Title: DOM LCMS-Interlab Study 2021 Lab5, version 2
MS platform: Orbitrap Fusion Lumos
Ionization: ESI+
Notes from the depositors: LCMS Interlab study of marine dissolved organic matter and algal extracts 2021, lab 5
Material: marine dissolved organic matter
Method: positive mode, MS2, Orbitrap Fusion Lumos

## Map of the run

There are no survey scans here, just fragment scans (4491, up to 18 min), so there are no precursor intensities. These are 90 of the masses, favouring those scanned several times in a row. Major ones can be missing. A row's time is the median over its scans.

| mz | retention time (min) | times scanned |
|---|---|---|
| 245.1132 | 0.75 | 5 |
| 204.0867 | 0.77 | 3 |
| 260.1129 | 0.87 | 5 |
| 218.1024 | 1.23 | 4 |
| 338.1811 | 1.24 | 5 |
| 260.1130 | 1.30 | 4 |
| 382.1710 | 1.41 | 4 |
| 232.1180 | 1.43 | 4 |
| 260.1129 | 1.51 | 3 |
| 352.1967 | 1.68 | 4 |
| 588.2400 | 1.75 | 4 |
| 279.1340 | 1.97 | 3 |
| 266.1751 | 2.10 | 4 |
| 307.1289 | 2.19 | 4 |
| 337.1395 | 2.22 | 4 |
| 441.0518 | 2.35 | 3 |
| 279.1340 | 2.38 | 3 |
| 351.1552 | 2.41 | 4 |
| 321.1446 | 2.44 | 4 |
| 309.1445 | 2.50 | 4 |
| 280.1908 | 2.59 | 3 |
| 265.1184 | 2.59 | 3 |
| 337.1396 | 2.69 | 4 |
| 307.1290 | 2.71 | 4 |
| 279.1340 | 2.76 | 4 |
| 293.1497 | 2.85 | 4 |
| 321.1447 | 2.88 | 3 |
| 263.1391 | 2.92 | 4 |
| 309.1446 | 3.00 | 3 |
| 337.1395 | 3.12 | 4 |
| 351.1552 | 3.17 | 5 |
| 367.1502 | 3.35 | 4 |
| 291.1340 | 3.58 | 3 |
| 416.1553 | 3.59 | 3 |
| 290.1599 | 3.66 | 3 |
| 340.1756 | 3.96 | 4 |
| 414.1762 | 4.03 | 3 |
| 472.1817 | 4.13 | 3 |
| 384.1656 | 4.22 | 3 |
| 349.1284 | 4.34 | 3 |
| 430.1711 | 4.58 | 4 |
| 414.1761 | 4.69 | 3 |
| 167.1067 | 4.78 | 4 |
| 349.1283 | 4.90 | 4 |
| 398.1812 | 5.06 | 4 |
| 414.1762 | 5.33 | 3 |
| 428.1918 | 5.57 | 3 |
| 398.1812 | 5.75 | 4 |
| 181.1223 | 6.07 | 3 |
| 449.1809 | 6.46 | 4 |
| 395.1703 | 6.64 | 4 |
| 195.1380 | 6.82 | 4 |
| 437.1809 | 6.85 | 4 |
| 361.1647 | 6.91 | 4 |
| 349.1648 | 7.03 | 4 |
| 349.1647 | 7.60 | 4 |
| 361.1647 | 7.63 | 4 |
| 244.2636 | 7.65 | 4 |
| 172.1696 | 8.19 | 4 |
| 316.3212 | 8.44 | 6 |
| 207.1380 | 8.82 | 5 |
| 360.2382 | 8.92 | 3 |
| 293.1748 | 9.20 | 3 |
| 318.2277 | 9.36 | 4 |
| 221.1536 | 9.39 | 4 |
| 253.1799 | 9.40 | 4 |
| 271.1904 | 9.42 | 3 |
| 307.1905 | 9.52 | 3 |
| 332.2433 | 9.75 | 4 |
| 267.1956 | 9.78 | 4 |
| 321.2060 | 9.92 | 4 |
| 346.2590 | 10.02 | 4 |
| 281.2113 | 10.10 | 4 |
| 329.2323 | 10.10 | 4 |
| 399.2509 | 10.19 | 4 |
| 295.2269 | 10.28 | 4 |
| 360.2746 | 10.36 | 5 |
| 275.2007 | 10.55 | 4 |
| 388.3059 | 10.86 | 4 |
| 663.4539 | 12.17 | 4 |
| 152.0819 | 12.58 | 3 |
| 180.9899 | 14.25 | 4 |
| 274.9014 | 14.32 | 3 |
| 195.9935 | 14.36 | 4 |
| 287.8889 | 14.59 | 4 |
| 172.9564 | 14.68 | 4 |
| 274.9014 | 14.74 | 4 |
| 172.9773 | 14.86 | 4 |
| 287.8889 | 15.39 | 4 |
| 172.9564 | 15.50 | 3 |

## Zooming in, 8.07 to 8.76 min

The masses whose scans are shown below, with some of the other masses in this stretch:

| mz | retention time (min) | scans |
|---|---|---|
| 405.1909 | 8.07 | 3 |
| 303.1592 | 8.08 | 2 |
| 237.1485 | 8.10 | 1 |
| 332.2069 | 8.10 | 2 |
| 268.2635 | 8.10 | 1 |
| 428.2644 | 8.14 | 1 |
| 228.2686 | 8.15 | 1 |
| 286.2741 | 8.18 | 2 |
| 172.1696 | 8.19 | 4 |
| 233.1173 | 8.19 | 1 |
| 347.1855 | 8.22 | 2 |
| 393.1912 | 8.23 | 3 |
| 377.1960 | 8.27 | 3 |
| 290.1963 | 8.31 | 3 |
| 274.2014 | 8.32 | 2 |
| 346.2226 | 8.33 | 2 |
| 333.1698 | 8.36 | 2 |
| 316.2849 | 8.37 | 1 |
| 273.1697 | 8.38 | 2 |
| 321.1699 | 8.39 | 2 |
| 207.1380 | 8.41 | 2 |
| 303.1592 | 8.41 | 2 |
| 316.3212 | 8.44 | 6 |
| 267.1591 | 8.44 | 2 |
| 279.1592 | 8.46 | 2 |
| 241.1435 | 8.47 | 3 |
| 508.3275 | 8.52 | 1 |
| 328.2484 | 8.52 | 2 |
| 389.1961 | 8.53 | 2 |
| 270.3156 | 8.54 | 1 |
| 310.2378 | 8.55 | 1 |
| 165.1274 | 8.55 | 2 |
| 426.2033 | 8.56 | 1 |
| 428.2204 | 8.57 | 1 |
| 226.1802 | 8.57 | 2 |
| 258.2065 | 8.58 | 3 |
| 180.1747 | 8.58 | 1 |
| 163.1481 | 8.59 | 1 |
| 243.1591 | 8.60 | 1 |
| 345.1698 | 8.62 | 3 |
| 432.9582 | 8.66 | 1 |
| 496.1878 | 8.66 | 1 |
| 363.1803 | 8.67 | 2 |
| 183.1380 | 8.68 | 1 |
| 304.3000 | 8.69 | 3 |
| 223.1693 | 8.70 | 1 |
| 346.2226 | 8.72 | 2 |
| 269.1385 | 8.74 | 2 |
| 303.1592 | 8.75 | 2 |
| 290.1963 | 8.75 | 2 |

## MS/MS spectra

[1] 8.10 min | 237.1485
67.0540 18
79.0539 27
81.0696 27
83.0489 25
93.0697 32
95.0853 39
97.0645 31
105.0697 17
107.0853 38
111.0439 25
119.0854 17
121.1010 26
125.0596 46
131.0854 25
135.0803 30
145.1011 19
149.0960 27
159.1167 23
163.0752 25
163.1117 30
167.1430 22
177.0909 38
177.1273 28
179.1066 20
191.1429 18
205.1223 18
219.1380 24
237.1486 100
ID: Peaks explained: 177.0909 C11H13O2+, 125.0596 C7H9O2+, 95.0853 C7H11+. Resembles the [M+H-H2O]+ spectrum of Walleminone (C=C1CC(O)C(O)C(C)C(=O)CC2C1CC2(C)C, m/z 235.1693); the precursor differs by +O -CH2. Ion formula C14H21O3+. The scaffold is a hypothesis.

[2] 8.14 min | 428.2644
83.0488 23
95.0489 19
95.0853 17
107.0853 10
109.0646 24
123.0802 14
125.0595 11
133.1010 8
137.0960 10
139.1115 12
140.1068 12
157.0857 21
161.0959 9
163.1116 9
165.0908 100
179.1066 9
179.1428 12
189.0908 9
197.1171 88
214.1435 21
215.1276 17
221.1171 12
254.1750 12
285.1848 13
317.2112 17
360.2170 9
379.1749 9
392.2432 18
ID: Fragment formulas: 214.1435 C11H20NO3+, 197.1171 C11H17O3+, 165.0908 C10H13O2+, 157.0857 C8H13O3+, 109.0646 C7H9O+, 83.0488 C5H7O+. C22H38NO7+; most likely C22H37NO7 as [M+H]+. No structure assigned.

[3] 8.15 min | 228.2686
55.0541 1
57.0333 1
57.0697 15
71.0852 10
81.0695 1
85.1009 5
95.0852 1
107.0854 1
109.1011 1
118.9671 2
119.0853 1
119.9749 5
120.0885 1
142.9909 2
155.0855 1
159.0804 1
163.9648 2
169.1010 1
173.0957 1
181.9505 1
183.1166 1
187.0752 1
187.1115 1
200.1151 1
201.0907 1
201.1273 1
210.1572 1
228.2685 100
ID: Assigned product ions: 85.1009 C6H13+, 71.0852 C5H11+, 57.0697 C4H9+, 55.0541 C4H7+. The ion is C15H34N+. Likely class: Organonitrogen compounds.

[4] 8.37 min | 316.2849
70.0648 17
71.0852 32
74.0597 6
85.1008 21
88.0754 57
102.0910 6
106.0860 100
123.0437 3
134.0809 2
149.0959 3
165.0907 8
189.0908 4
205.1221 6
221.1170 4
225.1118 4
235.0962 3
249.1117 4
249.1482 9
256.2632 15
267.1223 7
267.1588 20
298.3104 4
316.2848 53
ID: Fragments: 106.0860 C4H12NO2+, 88.0754 C4H10NO+, 85.1008 C6H13+, 71.0852 C5H11+. The ion is C18H38NO3+.
Candidates for C18H37NO3 [M+H]+, with the chance of each: N,N-bis(2-hydroxyethyl)tetradecanamide, CCCCCCCCCCCCCC(=O)N(CCO)CCO 0.24 | other 0.76

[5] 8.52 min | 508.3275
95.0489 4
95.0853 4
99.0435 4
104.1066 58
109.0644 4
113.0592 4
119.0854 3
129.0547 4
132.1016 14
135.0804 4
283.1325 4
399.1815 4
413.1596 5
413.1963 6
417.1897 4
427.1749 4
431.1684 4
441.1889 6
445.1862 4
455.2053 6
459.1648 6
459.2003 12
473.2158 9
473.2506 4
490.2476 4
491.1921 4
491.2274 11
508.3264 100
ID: [M+H]+ of C28H45NO7; a weak lead is CCC=CCC=CCC=CCC=CCC=CCC(=O)OCC(O)COC(OCC[N+](C)(C)C)C(=O)[O-] or something close to it. A better scan would help confirm this.

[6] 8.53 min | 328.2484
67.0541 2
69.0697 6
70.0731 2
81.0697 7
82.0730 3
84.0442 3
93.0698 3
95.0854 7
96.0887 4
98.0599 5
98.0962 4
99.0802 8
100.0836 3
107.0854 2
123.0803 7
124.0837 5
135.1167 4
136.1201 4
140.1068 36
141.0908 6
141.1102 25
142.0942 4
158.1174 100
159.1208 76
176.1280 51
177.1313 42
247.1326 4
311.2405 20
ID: Fragments: 176.1280 C8H18NO3+, 158.1174 C8H16NO2+. [M+H]+ of C18H33NO4; a weak lead is CC(C)CC1NC(=O)CCCCCCCC(C)OC(=O)CC1O or something close to it.

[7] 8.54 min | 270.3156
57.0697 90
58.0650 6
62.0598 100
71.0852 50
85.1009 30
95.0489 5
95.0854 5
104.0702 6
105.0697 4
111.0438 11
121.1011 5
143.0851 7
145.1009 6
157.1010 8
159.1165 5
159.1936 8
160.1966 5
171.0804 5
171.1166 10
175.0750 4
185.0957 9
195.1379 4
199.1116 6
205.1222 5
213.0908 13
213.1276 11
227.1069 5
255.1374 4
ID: Assigned ions: 71.0852 C5H11+, 57.0697 C4H9+. The ion is C18H40N+. Likely class: Organonitrogen compounds.

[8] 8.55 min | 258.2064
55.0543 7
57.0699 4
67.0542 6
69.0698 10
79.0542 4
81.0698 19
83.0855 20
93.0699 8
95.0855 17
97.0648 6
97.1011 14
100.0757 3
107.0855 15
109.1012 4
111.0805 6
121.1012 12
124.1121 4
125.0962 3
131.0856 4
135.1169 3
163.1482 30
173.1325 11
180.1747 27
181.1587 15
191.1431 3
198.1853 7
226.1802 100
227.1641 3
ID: Assigned ions: 226.1802 C13H24NO2+, 180.1747 C12H22N+, 163.1482 C12H19+, 95.0855 C7H11+, 83.0855 C6H11+, 81.0698 C6H9+. C14H28NO3+; most likely C14H27NO3 as [M+H]+. No structure assigned. Likely class: Fatty Acyls.
Candidates for C14H27NO3 [M+H]+, with the chance of each: COC(=O)CCCCCCCCCCCC(N)=O (in silico) 0.09 | 14-amino-14-oxotetradecanoic acid, NC(=O)CCCCCCCCCCCCC(=O)O (in silico) 0.03 | other 0.88

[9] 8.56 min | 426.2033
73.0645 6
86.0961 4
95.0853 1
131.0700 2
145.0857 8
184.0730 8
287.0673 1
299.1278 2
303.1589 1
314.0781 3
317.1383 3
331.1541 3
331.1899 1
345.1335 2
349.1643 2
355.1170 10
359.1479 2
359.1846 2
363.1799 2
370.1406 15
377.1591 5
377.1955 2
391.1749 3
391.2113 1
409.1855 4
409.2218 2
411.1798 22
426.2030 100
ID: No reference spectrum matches. Formula: undetermined. Mass differences fit C4H8 to 370.1406. By mass alone: 145.0857 C7H13O3+, 131.0700 C6H11O3+, 95.0853 C7H11+, 86.0961 C5H12N+, 73.0645 C4H9O+.

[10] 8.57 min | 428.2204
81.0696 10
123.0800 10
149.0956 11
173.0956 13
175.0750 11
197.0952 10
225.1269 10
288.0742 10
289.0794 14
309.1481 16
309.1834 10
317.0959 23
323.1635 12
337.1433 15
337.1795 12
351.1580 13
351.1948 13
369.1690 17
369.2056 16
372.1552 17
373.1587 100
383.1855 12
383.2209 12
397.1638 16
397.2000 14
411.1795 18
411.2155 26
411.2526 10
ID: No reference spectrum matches. Formula: undetermined. By mass alone: 149.0956 C10H13O+, 123.0800 C8H11O+, 81.0696 C6H9+.

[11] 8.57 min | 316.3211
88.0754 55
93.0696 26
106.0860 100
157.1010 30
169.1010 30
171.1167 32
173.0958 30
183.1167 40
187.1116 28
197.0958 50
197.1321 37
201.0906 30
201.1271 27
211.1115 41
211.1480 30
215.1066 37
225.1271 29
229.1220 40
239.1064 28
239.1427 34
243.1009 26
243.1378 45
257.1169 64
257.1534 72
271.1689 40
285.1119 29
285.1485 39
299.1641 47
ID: Best ion formula, uncertain: C19H42NO2+. Some main peaks are unassigned, so the spectrum may be mixed.

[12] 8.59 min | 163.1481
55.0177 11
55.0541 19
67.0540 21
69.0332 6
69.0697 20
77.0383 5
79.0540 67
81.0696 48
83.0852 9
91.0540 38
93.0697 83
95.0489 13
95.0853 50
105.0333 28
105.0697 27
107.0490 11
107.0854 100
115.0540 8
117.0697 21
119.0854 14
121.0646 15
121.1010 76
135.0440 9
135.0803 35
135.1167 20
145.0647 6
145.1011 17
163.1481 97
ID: Peaks explained: 121.1010 C9H13+, 107.0854 C8H11+, 93.0697 C7H9+. The ion is C12H19+.

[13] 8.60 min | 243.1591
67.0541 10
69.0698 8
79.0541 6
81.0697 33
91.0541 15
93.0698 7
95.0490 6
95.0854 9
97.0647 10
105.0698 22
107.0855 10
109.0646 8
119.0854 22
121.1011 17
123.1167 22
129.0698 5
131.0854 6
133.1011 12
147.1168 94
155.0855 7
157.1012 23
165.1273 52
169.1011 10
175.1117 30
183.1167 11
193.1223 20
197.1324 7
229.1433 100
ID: Assigned product ions: 229.1433 C12H21O4+, 147.1168 C11H15+. Tentatively the lipid FA 12:2;O2 methyl ester (C13H22O4, [M+H]+).

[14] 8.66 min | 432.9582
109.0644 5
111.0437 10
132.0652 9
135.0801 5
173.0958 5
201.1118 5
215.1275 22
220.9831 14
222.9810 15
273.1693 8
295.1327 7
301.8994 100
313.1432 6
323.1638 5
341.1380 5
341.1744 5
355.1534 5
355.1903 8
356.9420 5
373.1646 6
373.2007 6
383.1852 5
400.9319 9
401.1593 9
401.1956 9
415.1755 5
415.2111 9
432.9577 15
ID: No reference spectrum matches. Formula candidates: C18H11BrClN2O4+ 0.15. By mass alone: 132.0652 C5H10NO3+, 111.0437 C6H7O2+, 109.0644 C7H9O+.

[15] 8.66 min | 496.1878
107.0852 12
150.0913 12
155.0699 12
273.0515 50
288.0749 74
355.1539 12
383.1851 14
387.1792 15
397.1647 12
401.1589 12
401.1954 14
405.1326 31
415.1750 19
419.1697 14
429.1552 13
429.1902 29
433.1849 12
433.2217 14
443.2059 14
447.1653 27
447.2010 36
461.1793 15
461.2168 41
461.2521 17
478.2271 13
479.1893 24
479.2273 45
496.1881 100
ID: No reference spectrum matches. Formula: undetermined. By mass alone: 155.0699 C8H11O3+, 150.0913 C9H12NO+, 107.0852 C8H11+.

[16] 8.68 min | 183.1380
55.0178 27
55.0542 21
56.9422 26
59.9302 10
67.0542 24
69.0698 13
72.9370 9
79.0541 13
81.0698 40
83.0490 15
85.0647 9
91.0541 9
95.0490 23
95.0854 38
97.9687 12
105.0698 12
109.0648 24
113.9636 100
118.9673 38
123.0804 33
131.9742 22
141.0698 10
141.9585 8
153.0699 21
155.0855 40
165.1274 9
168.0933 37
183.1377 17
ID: Fragment formulas: 123.0804 C8H11O+, 109.0648 C7H9O+, 95.0854 C7H11+, 81.0698 C6H9+, 67.0542 C5H7+, 55.0178 C3H3O+. C11H19O2+; most likely C11H18O2 as [M+H]+. No structure assigned.

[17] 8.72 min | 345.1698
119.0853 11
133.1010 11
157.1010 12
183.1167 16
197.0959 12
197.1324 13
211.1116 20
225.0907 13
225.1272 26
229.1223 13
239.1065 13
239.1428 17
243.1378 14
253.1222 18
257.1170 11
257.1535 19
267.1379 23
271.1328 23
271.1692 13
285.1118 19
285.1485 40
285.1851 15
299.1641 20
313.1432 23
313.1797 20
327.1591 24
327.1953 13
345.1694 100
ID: Fragment formulas: 327.1591 C20H23O4+, 285.1485 C18H21O3+, 267.1379 C18H19O2+, 225.1272 C16H17O+. The ion is C20H25O5+.

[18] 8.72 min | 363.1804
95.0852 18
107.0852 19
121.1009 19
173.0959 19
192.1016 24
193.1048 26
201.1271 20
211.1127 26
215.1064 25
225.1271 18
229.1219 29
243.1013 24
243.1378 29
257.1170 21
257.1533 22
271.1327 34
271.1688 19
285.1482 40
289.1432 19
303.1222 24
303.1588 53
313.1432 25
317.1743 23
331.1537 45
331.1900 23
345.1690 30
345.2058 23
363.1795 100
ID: Fragment formulas: 331.1537 C19H23O5+, 303.1588 C18H23O4+. C20H27O6+; most likely C20H26O6 as [M+H]+. No structure assigned.

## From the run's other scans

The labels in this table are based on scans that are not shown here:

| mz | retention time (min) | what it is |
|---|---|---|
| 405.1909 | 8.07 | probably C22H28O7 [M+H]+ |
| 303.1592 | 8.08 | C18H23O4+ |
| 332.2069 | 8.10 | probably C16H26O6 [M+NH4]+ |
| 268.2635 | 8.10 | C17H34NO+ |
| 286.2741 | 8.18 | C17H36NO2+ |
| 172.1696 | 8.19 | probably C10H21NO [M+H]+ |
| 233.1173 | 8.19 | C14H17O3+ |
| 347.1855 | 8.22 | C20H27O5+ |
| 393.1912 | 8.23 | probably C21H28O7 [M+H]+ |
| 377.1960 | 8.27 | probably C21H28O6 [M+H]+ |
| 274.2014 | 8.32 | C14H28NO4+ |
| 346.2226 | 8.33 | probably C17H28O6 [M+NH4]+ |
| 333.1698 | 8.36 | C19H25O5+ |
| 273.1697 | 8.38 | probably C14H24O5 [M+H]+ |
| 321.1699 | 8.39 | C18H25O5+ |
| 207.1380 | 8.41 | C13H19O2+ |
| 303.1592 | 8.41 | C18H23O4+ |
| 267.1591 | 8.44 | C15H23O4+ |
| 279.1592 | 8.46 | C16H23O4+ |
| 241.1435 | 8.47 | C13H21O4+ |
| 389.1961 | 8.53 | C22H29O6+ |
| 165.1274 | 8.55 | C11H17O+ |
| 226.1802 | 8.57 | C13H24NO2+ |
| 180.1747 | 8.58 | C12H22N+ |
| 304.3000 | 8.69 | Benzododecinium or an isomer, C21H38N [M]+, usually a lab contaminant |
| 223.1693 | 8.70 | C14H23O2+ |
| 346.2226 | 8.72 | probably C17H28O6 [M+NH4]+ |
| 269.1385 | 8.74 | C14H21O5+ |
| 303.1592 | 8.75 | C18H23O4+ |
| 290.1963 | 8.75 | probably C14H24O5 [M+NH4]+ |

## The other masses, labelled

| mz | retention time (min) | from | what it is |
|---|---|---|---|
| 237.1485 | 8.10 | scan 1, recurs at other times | C14H21O3+ (perhaps background, or a peak's tail) |
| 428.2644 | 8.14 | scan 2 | probably C22H37NO7 [M+H]+ |
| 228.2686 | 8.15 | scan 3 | C15H34N+ |
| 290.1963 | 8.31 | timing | probably [M+NH4]+ of the molecule that gives 273.1697 (C14H24O5) |
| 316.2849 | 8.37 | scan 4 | C18H38NO3+ |
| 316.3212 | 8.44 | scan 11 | tentatively C19H42NO2+ (the spectrum may be mixed) |
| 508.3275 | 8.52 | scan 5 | tentatively CCC=CCC=CCC=CCC=CCC=CCC(=O)OCC(O)COC(OCC[N+](C)(C)C)C(=O)[O-] or an isomer, C28H45NO7 [M+H]+ |
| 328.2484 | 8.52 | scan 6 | tentatively CC(C)CC1NC(=O)CCCCCCCC(C)OC(=O)CC1O or an isomer, C18H33NO4 [M+H]+ |
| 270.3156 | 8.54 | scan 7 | C18H40N+ |
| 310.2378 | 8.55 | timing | probably [M+H-H2O]+ of the molecule that gives 328.2484 (tentatively CC(C)CC1NC(=O)CCCCCCCC(C)OC(=O)CC1O or an isomer) |
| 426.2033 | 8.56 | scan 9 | not assigned |
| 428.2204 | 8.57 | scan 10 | not assigned |
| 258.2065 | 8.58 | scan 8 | probably C14H27NO3 [M+H]+ |
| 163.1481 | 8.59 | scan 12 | C12H19+ |
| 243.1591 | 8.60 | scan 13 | tentatively FA 12:2;O2 methyl ester, C13H22O4 [M+H]+ |
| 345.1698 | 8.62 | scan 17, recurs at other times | C20H25O5+ (perhaps background, or a peak's tail) |
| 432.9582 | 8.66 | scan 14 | not assigned |
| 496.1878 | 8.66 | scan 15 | not assigned |
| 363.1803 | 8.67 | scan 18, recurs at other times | probably C20H26O6 [M+H]+ (perhaps background, or a peak's tail) |
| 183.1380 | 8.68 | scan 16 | probably C11H18O2 [M+H]+ |

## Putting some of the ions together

- At 8.38 min, 2 masses probably come from one molecule, C14H24O5: 273.1697 [M+H]+ and 290.1963 [M+NH4]+.
- At 8.52 min, 2 masses probably come from one molecule, tentatively CC(C)CC1NC(=O)CCCCCCCC(C)OC(=O)CC1O or an isomer (C18H33NO4): 328.2484 [M+H]+ and 310.2378 [M+H-H2O]+.